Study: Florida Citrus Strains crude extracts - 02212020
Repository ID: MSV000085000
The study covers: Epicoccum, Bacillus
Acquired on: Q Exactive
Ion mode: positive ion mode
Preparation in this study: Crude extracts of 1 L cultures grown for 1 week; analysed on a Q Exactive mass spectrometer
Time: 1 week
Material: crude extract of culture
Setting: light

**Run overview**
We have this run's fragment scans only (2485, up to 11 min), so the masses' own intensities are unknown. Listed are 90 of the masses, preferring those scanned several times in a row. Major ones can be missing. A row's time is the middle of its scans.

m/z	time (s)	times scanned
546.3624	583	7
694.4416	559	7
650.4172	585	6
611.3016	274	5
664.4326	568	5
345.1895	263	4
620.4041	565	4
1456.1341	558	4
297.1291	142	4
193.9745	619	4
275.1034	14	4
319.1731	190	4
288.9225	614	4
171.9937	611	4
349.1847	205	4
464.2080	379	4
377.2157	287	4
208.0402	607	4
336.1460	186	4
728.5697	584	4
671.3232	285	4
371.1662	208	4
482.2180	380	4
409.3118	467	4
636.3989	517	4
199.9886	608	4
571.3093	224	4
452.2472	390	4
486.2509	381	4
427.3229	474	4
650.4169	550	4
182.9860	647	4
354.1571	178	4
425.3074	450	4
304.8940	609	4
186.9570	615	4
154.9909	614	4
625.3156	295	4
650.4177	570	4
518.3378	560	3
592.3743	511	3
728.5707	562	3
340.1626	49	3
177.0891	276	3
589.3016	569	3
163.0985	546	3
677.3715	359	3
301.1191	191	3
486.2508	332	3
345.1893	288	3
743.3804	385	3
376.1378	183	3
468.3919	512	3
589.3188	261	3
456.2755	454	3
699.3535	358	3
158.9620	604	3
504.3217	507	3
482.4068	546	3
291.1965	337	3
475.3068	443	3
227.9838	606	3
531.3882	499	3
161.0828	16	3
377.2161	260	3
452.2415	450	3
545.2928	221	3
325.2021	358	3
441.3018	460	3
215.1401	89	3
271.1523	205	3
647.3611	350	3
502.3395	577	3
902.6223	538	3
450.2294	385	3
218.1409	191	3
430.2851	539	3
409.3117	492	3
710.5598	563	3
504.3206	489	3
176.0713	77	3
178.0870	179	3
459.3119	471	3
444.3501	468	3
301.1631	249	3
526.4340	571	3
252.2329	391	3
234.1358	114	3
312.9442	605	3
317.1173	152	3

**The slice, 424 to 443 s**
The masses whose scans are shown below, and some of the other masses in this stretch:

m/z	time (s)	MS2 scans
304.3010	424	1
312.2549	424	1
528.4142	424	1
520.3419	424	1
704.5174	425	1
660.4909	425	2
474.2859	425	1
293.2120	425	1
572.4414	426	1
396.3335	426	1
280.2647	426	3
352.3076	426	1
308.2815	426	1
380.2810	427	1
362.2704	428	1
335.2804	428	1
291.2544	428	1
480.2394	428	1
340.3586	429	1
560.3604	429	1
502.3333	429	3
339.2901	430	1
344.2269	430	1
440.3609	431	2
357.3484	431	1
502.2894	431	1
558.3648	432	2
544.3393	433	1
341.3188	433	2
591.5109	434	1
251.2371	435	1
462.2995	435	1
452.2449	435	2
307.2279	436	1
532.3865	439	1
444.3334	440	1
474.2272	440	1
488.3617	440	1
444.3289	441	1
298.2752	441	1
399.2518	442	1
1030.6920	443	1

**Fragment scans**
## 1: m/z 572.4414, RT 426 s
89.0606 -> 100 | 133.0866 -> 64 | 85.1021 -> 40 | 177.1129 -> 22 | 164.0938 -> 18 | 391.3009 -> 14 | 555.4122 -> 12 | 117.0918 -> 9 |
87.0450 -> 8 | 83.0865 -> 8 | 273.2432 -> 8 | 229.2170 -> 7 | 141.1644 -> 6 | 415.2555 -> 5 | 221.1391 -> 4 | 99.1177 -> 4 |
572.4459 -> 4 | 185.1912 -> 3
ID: [M+NH4]+ of C28H58O10; a weak lead is CCCCCCCCCCOCCOCCOCCOCCOCCOCCOCCOCCOCCO or something close to it. Confidence 0.55.
Annotated peaks:
  83.0865: C6H11+
  85.1021: C6H13+
  87.0450: C4H7O2+
  89.0606: C4H9O2+
  117.0918: C6H13O2+
  133.0866: C6H13O3+
  141.1644: C10H21+
  177.1129: C8H17O4+
  221.1391: C10H21O5+
  229.2170: C14H29O2+
  273.2432: C16H33O3+
  415.2555: C18H39O10+
  555.4122: C28H59O10+ loss of NH3
  572.4459: precursor

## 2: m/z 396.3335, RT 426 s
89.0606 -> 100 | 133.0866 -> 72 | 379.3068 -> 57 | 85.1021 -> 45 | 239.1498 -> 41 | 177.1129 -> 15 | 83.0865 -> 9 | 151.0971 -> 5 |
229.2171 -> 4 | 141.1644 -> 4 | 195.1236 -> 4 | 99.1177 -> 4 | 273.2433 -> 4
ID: [M+NH4]+ of C20H42O6; a weak lead is 2-[2-[2-[2-(2-decoxyethoxy)ethoxy]ethoxy]ethoxy]ethanol, CCCCCCCCCCOCCOCCOCCOCCOCCO or something close to it. Confidence 0.51.
Annotated peaks:
  83.0865: C6H11+
  85.1021: C6H13+
  89.0606: C4H9O2+
  99.1177: C7H15+
  133.0866: C6H13O3+
  141.1644: C10H21+
  151.0971: C6H15O4+
  177.1129: C8H17O4+
  195.1236: C8H19O5+
  239.1498: C10H23O6+
  379.3068: C20H43O6+ loss of NH3

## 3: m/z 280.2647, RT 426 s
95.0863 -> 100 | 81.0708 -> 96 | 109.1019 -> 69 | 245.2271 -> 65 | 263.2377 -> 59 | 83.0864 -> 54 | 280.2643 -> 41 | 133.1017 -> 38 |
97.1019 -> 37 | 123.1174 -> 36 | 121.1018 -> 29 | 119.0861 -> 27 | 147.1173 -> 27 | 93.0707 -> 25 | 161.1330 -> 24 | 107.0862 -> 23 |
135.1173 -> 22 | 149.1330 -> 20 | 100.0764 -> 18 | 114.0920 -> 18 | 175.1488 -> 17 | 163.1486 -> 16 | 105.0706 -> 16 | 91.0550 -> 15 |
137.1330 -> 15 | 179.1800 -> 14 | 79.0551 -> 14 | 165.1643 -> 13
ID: Ion formula C18H34NO+; adduct and structure open. Confidence 0.99.
Annotated peaks:
  79.0551: C6H7+
  81.0708: C6H9+
  83.0864: C6H11+
  91.0550: C7H7+
  93.0707: C7H9+
  95.0863: C7H11+
  97.1019: C7H13+
  100.0764: C5H10NO+
  105.0706: C8H9+
  107.0862: C8H11+
  109.1019: C8H13+
  114.0920: C6H12NO+
  119.0861: C9H11+
  121.1018: C9H13+
  123.1174: C9H15+
  133.1017: C10H13+
  135.1173: C10H15+
  137.1330: C10H17+
  147.1173: C11H15+
  149.1330: C11H17+
  163.1486: C12H19+
  165.1643: C12H21+
  179.1800: C13H23+
  245.2271: C18H29+ loss of H2O + NH3
  263.2377: C18H31O+ loss of NH3
  280.2643: precursor

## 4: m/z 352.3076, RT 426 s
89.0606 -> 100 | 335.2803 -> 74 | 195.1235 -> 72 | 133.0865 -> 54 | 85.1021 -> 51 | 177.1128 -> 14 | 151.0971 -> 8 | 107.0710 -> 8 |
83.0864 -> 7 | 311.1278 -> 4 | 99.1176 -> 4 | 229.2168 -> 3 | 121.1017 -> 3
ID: Ion C18H42NO5+, likely [M+NH4]+ of C18H38O5; structure open. Confidence 0.98.
Ranked candidates for C18H38O5 [M+NH4]+:
  2-[2-[2-(2-decoxyethoxy)ethoxy]ethoxy]ethanol, CCCCCCCCCCOCCOCCOCCOCCO 0.37
  2-[2-[2-[2-(8-methylnonoxy)ethoxy]ethoxy]ethoxy]ethanol, CC(C)CCCCCCCOCCOCCOCCOCCO 0.05
  not listed 0.58
Annotated peaks:
  83.0864: C6H11+
  85.1021: C6H13+
  107.0710: C4H11O3+
  151.0971: C6H15O4+
  195.1235: C8H19O5+
  335.2803: C18H39O5+ loss of NH3

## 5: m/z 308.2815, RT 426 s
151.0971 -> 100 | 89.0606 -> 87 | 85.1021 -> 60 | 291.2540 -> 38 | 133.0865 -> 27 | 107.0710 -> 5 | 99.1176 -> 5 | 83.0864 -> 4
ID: [M+NH4]+ of C16H34O4; a weak lead is 2-[2-(2-decoxyethoxy)ethoxy]ethanol, CCCCCCCCCCOCCOCCOCCO or something close to it. Confidence 0.56. Likely class: Organooxygen compounds.
Annotated peaks:
  85.1021: C6H13+
  99.1176: C7H15+
  107.0710: C4H11O3+
  151.0971: C6H15O4+
  291.2540: C16H35O4+ loss of NH3

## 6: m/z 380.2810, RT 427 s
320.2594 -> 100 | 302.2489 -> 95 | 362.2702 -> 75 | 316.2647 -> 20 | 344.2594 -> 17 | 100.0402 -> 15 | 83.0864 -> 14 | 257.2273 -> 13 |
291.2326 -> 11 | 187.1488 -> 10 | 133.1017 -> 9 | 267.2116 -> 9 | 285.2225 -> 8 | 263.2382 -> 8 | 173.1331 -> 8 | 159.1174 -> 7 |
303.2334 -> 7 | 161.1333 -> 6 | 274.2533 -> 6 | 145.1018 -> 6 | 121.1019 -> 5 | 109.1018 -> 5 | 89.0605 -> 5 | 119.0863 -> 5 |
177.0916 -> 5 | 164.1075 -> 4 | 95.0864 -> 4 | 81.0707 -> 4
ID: Ion C22H38NO4+, likely [M+H]+ of C22H37NO4; structure open. Confidence 0.84.
Annotated peaks:
  81.0707: C6H9+
  83.0864: C6H11+
  95.0864: C7H11+
  100.0402: C4H6NO2+
  109.1018: C8H13+
  119.0863: C9H11+
  121.1019: C9H13+
  133.1017: C10H13+
  145.1018: C11H13+
  159.1174: C12H15+
  161.1333: C12H17+
  164.1075: C10H14NO+
  173.1331: C13H17+
  177.0916: C11H13O2+
  187.1488: C14H19+
  257.2273: C19H29+
  263.2382: C18H31O+
  267.2116: C20H27+
  274.2533: C19H32N+
  285.2225: C20H29O+
  291.2326: C19H31O2+ loss of C3H7NO2
  302.2489: C20H32NO+ loss of C2H6O3
  303.2334: C20H31O2+ loss of C2H7NO2
  316.2647: C21H34NO+ loss of CH2O2 + H2O
  320.2594: C20H34NO2+ loss of C2H4O2
  344.2594: C22H34NO2+ loss of 2 H2O
  362.2702: C22H36NO3+ loss of H2O

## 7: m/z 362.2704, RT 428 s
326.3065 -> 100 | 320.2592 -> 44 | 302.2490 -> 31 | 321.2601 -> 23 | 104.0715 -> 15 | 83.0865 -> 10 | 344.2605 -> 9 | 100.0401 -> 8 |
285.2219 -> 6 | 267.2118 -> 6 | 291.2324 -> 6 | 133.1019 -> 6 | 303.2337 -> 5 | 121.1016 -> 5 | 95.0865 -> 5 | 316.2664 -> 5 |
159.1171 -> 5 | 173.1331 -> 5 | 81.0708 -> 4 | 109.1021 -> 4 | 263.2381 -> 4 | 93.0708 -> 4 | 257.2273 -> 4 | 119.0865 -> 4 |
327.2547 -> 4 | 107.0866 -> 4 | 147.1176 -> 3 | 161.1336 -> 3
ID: Appears at about the same time as scan 6, and together they fit one molecule, C22H37NO4, as [M+H]+ there and [M+H-H2O]+ here. Without that clue: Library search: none. No confident formula. Precursor loses C2H2O to 320.2592, C2H4O2 to 302.2490. Fragments with one fitting formula: 133.1019 C10H13+, 121.1016 C9H13+, 104.0715 C4H10NO2+, 100.0401 C4H6NO2+, 95.0865 C7H11+, 83.0865 C6H11+.

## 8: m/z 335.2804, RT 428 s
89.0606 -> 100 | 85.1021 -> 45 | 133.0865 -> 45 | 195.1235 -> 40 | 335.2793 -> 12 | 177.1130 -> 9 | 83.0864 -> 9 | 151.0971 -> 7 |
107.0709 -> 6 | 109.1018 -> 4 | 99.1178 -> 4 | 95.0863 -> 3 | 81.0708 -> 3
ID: Appears at about the same time as scan 4, and together they fit one molecule, C18H38O5, as [M+NH4]+ there and [M+H]+ here. The ion is then C18H39O5+.
Annotated peaks:
  83.0864: C6H11+
  107.0709: C4H11O3+
  151.0971: C6H15O4+
  195.1235: C8H19O5+
  335.2793: precursor

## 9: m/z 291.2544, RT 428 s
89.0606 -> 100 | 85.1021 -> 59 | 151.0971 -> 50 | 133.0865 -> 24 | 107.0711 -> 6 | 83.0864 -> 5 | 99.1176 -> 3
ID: Appears at about the same time as scan 5, and together they fit one molecule, C16H34O4, as [M+NH4]+ there and [M+H]+ here. That would make the ion C16H35O4+.
Annotated peaks:
  83.0864: C6H11+
  85.1021: C6H13+
  107.0711: C4H11O3+
  151.0971: C6H15O4+

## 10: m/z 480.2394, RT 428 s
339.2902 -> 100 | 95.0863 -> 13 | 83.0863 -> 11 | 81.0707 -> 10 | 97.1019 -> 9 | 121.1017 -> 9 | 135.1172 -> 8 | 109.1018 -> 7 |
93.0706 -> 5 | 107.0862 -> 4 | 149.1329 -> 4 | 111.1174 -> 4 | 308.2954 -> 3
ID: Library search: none. No confident formula. Fragments with one fitting formula: 135.1172 C10H15+, 121.1017 C9H13+, 109.1018 C8H13+, 97.1019 C7H13+, 95.0863 C7H11+, 83.0863 C6H11+, 81.0707 C6H9+.

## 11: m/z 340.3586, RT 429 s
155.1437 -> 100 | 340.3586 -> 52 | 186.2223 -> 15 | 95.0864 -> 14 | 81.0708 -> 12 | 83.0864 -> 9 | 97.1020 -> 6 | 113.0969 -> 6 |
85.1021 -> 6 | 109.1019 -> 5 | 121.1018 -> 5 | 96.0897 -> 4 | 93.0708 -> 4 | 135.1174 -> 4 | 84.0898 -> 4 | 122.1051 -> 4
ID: Ion formula C22H46NO+; adduct and structure open. Confidence 1.00.
Annotated peaks:
  81.0708: C6H9+
  83.0864: C6H11+
  85.1021: C6H13+
  95.0864: C7H11+
  97.1020: C7H13+
  109.1019: C8H13+
  113.0969: C7H13O+
  121.1018: C9H13+
  155.1437: C10H19O+
  186.2223: C12H28N+
  340.3586: precursor

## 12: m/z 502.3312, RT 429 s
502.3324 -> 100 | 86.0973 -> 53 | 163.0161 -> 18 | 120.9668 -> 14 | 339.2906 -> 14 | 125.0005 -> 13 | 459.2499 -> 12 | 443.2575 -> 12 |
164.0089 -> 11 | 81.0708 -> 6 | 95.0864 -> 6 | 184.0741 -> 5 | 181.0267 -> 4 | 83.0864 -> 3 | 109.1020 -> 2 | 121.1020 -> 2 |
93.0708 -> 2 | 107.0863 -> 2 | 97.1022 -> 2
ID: Ion formula C26H49NO6P+; adduct and structure open. This ion alone may not settle the call. Confidence 0.93.
Annotated peaks:
  81.0708: C6H9+
  83.0864: C6H11+
  86.0973: C5H12N+
  95.0864: C7H11+
  109.1020: C8H13+
  125.0005: C2H6O4P+
  163.0161: C5H8O4P+
  181.0267: C5H10O5P+
  184.0741: C5H15NO4P+
  339.2906: C21H39O3+
  443.2575: C23H40O6P+ loss of C3H9N
  502.3324: precursor

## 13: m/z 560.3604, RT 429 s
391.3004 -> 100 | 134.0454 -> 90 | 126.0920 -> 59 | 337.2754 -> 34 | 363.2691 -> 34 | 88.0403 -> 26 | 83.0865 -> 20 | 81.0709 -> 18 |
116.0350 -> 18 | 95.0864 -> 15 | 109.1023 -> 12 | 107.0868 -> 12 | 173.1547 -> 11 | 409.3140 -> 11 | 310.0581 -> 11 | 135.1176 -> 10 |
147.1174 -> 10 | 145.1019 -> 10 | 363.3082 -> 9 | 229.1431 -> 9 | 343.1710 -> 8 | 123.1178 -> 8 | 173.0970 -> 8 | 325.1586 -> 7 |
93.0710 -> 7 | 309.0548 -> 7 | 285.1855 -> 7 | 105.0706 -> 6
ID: Ion C32H50NO7+, likely [M+H]+ of C32H49NO7; structure open. Confidence 0.75.
Annotated peaks:
  81.0709: C6H9+
  83.0865: C6H11+
  88.0403: C3H6NO2+
  93.0710: C7H9+
  95.0864: C7H11+
  105.0706: C8H9+
  107.0868: C8H11+
  109.1023: C8H13+
  116.0350: C4H6NO3+
  123.1178: C9H15+
  126.0920: C7H12NO+
  134.0454: C4H8NO4+
  135.1176: C10H15+
  145.1019: C11H13+
  147.1174: C11H15+
  173.0970: C12H13O+
  173.1547: C10H21O2+
  285.1855: C19H25O2+
  337.2754: C21H37O3+
  363.2691: C26H35O+
  391.3004: C28H39O+
  409.3140: C28H41O2+

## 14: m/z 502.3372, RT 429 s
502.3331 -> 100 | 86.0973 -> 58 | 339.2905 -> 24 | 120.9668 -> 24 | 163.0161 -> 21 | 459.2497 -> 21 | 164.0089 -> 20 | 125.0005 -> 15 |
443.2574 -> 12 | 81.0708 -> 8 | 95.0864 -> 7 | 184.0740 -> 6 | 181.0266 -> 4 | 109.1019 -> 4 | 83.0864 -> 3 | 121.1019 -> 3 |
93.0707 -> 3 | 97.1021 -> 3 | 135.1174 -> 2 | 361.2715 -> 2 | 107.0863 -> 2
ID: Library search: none. No confident formula. Fragments with one fitting formula: 109.1019 C8H13+, 95.0864 C7H11+, 86.0973 C5H12N+, 83.0864 C6H11+, 81.0708 C6H9+.

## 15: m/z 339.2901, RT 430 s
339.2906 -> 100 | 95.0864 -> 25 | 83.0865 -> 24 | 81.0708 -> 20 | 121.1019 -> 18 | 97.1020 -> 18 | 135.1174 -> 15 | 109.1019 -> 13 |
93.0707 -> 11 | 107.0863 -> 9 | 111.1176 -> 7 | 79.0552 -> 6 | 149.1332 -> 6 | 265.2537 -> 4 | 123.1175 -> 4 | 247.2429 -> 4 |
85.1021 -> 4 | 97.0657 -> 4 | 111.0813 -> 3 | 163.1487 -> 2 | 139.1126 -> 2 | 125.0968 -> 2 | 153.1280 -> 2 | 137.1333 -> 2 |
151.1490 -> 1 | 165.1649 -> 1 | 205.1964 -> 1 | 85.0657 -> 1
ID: Ion formula C21H39O3+; adduct and structure open. Confidence 1.00.
Annotated peaks:
  79.0552: C6H7+
  81.0708: C6H9+
  83.0865: C6H11+
  85.0657: C5H9O+
  85.1021: C6H13+
  93.0707: C7H9+
  95.0864: C7H11+
  97.0657: C6H9O+
  97.1020: C7H13+
  107.0863: C8H11+
  109.1019: C8H13+
  111.0813: C7H11O+
  111.1176: C8H15+
  121.1019: C9H13+
  123.1175: C9H15+
  125.0968: C8H13O+
  135.1174: C10H15+
  137.1333: C10H17+
  139.1126: C9H15O+
  149.1332: C11H17+
  151.1490: C11H19+
  153.1280: C10H17O+
  163.1487: C12H19+
  165.1649: C12H21+
  205.1964: C15H25+
  247.2429: C18H31+ loss of C3H8O3
  265.2537: C18H33O+ loss of C3H6O2
  339.2906: precursor

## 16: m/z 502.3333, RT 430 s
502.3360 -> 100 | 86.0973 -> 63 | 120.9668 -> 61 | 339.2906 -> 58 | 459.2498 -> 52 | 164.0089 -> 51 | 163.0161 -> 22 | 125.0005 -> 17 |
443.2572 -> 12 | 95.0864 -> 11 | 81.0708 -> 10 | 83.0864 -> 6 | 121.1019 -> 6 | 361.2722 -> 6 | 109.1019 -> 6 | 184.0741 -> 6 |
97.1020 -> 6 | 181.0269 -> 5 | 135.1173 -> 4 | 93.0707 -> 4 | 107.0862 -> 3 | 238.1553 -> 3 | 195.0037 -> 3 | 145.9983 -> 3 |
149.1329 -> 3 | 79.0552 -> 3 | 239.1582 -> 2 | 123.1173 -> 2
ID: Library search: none. No confident formula. Fragments with one fitting formula: 135.1173 C10H15+, 121.1019 C9H13+, 109.1019 C8H13+, 107.0862 C8H11+, 97.1020 C7H13+, 95.0864 C7H11+, 93.0707 C7H9+, 86.0973 C5H12N+, 83.0864 C6H11+, 81.0708 C6H9+.

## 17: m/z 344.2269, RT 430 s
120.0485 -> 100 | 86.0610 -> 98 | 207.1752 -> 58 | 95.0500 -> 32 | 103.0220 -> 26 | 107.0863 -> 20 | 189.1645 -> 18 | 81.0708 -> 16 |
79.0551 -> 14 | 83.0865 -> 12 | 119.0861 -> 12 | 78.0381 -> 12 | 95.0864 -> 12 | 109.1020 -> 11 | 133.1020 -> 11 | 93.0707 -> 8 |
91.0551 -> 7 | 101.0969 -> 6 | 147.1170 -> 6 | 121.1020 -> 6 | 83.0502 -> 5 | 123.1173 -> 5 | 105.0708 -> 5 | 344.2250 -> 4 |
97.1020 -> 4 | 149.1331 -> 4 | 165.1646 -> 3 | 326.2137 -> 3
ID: Ion C18H34NO3S+, likely [M+H]+ of C18H33NO3S; structure open. Confidence 0.76.
Annotated peaks:
  78.0381: C2H8NS+
  79.0551: C6H7+
  81.0708: C6H9+
  83.0502: C5H7O+
  83.0865: C6H11+
  86.0610: C4H8NO+
  91.0551: C7H7+
  93.0707: C7H9+
  95.0500: C6H7O+
  95.0864: C7H11+
  101.0969: C6H13O+
  103.0220: C4H7OS+
  105.0708: C8H9+
  107.0863: C8H11+
  109.1020: C8H13+
  119.0861: C9H11+
  120.0485: C4H10NOS+
  121.1020: C9H13+
  123.1173: C9H15+
  133.1020: C10H13+
  147.1170: C11H15+
  189.1645: C14H21+
  207.1752: C14H23O+
  344.2250: precursor

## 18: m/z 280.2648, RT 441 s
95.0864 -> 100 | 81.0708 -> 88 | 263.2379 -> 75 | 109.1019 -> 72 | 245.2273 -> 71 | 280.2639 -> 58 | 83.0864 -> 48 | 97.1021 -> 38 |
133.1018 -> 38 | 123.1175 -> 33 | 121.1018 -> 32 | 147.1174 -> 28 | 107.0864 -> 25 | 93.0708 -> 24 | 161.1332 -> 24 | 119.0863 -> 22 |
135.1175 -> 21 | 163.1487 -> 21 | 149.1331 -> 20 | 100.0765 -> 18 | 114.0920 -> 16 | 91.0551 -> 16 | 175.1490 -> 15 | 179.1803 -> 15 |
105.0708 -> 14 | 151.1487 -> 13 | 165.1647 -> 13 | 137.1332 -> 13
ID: Ion formula C18H34NO+; adduct and structure open. Confidence 0.99. Likely class: Fatty Acyls.
Annotated peaks:
  81.0708: C6H9+
  83.0864: C6H11+
  91.0551: C7H7+
  93.0708: C7H9+
  95.0864: C7H11+
  97.1021: C7H13+
  100.0765: C5H10NO+
  105.0708: C8H9+
  107.0864: C8H11+
  109.1019: C8H13+
  114.0920: C6H12NO+
  119.0863: C9H11+
  121.1018: C9H13+
  123.1175: C9H15+
  133.1018: C10H13+
  135.1175: C10H15+
  137.1332: C10H17+
  147.1174: C11H15+
  149.1331: C11H17+
  151.1487: C11H19+
  163.1487: C12H19+
  165.1647: C12H21+
  179.1803: C13H23+
  245.2273: C18H29+ loss of H2O + NH3
  263.2379: C18H31O+ loss of NH3
  280.2639: precursor

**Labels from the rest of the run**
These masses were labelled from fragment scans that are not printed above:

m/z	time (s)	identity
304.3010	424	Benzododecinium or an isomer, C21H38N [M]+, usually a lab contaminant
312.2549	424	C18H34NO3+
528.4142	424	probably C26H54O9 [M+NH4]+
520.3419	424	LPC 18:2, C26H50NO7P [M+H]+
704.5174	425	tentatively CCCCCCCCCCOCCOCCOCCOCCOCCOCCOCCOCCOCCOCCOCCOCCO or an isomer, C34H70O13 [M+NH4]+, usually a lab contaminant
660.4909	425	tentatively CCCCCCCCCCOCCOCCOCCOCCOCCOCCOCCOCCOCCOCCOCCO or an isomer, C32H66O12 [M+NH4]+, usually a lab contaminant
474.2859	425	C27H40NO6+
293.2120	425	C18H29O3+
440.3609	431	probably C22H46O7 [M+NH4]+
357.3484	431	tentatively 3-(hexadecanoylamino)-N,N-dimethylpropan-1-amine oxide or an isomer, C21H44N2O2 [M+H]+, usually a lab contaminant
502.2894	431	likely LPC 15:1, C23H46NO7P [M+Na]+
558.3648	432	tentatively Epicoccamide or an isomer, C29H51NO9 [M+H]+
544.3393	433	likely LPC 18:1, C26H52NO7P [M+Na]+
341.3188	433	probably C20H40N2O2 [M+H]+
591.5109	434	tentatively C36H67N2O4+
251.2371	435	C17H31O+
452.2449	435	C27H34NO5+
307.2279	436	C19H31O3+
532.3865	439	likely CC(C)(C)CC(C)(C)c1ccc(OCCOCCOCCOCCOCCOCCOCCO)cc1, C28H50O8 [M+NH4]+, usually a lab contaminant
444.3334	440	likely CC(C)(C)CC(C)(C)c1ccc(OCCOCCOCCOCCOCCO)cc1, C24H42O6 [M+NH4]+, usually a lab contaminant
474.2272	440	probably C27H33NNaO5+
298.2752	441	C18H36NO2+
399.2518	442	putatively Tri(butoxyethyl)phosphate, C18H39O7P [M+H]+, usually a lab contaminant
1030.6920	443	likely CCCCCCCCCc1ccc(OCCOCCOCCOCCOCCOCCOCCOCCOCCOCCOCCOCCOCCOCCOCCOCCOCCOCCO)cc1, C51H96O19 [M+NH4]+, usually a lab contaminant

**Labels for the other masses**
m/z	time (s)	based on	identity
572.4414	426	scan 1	tentatively CCCCCCCCCCOCCOCCOCCOCCOCCOCCOCCOCCOCCO or an isomer, C28H58O10 [M+NH4]+, usually a lab contaminant
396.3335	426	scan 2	tentatively 2-[2-[2-[2-(2-decoxyethoxy)ethoxy]ethoxy]ethoxy]ethanol or an isomer, C20H42O6 [M+NH4]+, usually a lab contaminant
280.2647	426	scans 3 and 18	C18H34NO+
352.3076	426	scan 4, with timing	probably [M+NH4]+ of the molecule that gives 335.2804 (C18H38O5)
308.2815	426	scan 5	tentatively 2-[2-(2-decoxyethoxy)ethoxy]ethanol or an isomer, C16H34O4 [M+NH4]+, usually a lab contaminant
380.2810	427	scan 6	probably C22H37NO4 [M+H]+
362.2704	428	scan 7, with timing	probably [M+H-H2O]+ of the molecule that gives 380.2810 (C22H37NO4)
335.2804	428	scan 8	probably C18H38O5 [M+H]+
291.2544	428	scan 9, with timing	probably [M+H]+ of the molecule that gives 308.2815 (tentatively 2-[2-(2-decoxyethoxy)ethoxy]ethanol or an isomer), usually a lab contaminant
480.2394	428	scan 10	unknown
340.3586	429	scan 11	C22H46NO+
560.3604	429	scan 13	probably C32H49NO7 [M+H]+
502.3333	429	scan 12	probably C26H49NO6P+
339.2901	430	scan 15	C21H39O3+
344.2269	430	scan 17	probably C18H33NO3S [M+H]+
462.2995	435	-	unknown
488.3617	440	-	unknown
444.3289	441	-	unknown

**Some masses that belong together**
- At 426 s, 2 masses probably come from one molecule, tentatively 2-[2-(2-decoxyethoxy)ethoxy]ethanol or an isomer (C16H34O4), usually a lab contaminant: 308.2815 [M+NH4]+ and 291.2544 [M+H]+.
- At 427 s, 2 masses probably come from one molecule, C22H37NO4: 380.2810 [M+H]+ and 362.2704 [M+H-H2O]+.
- At 428 s, 2 masses probably come from one molecule, C18H38O5: 335.2804 [M+H]+ and 352.3076 [M+NH4]+.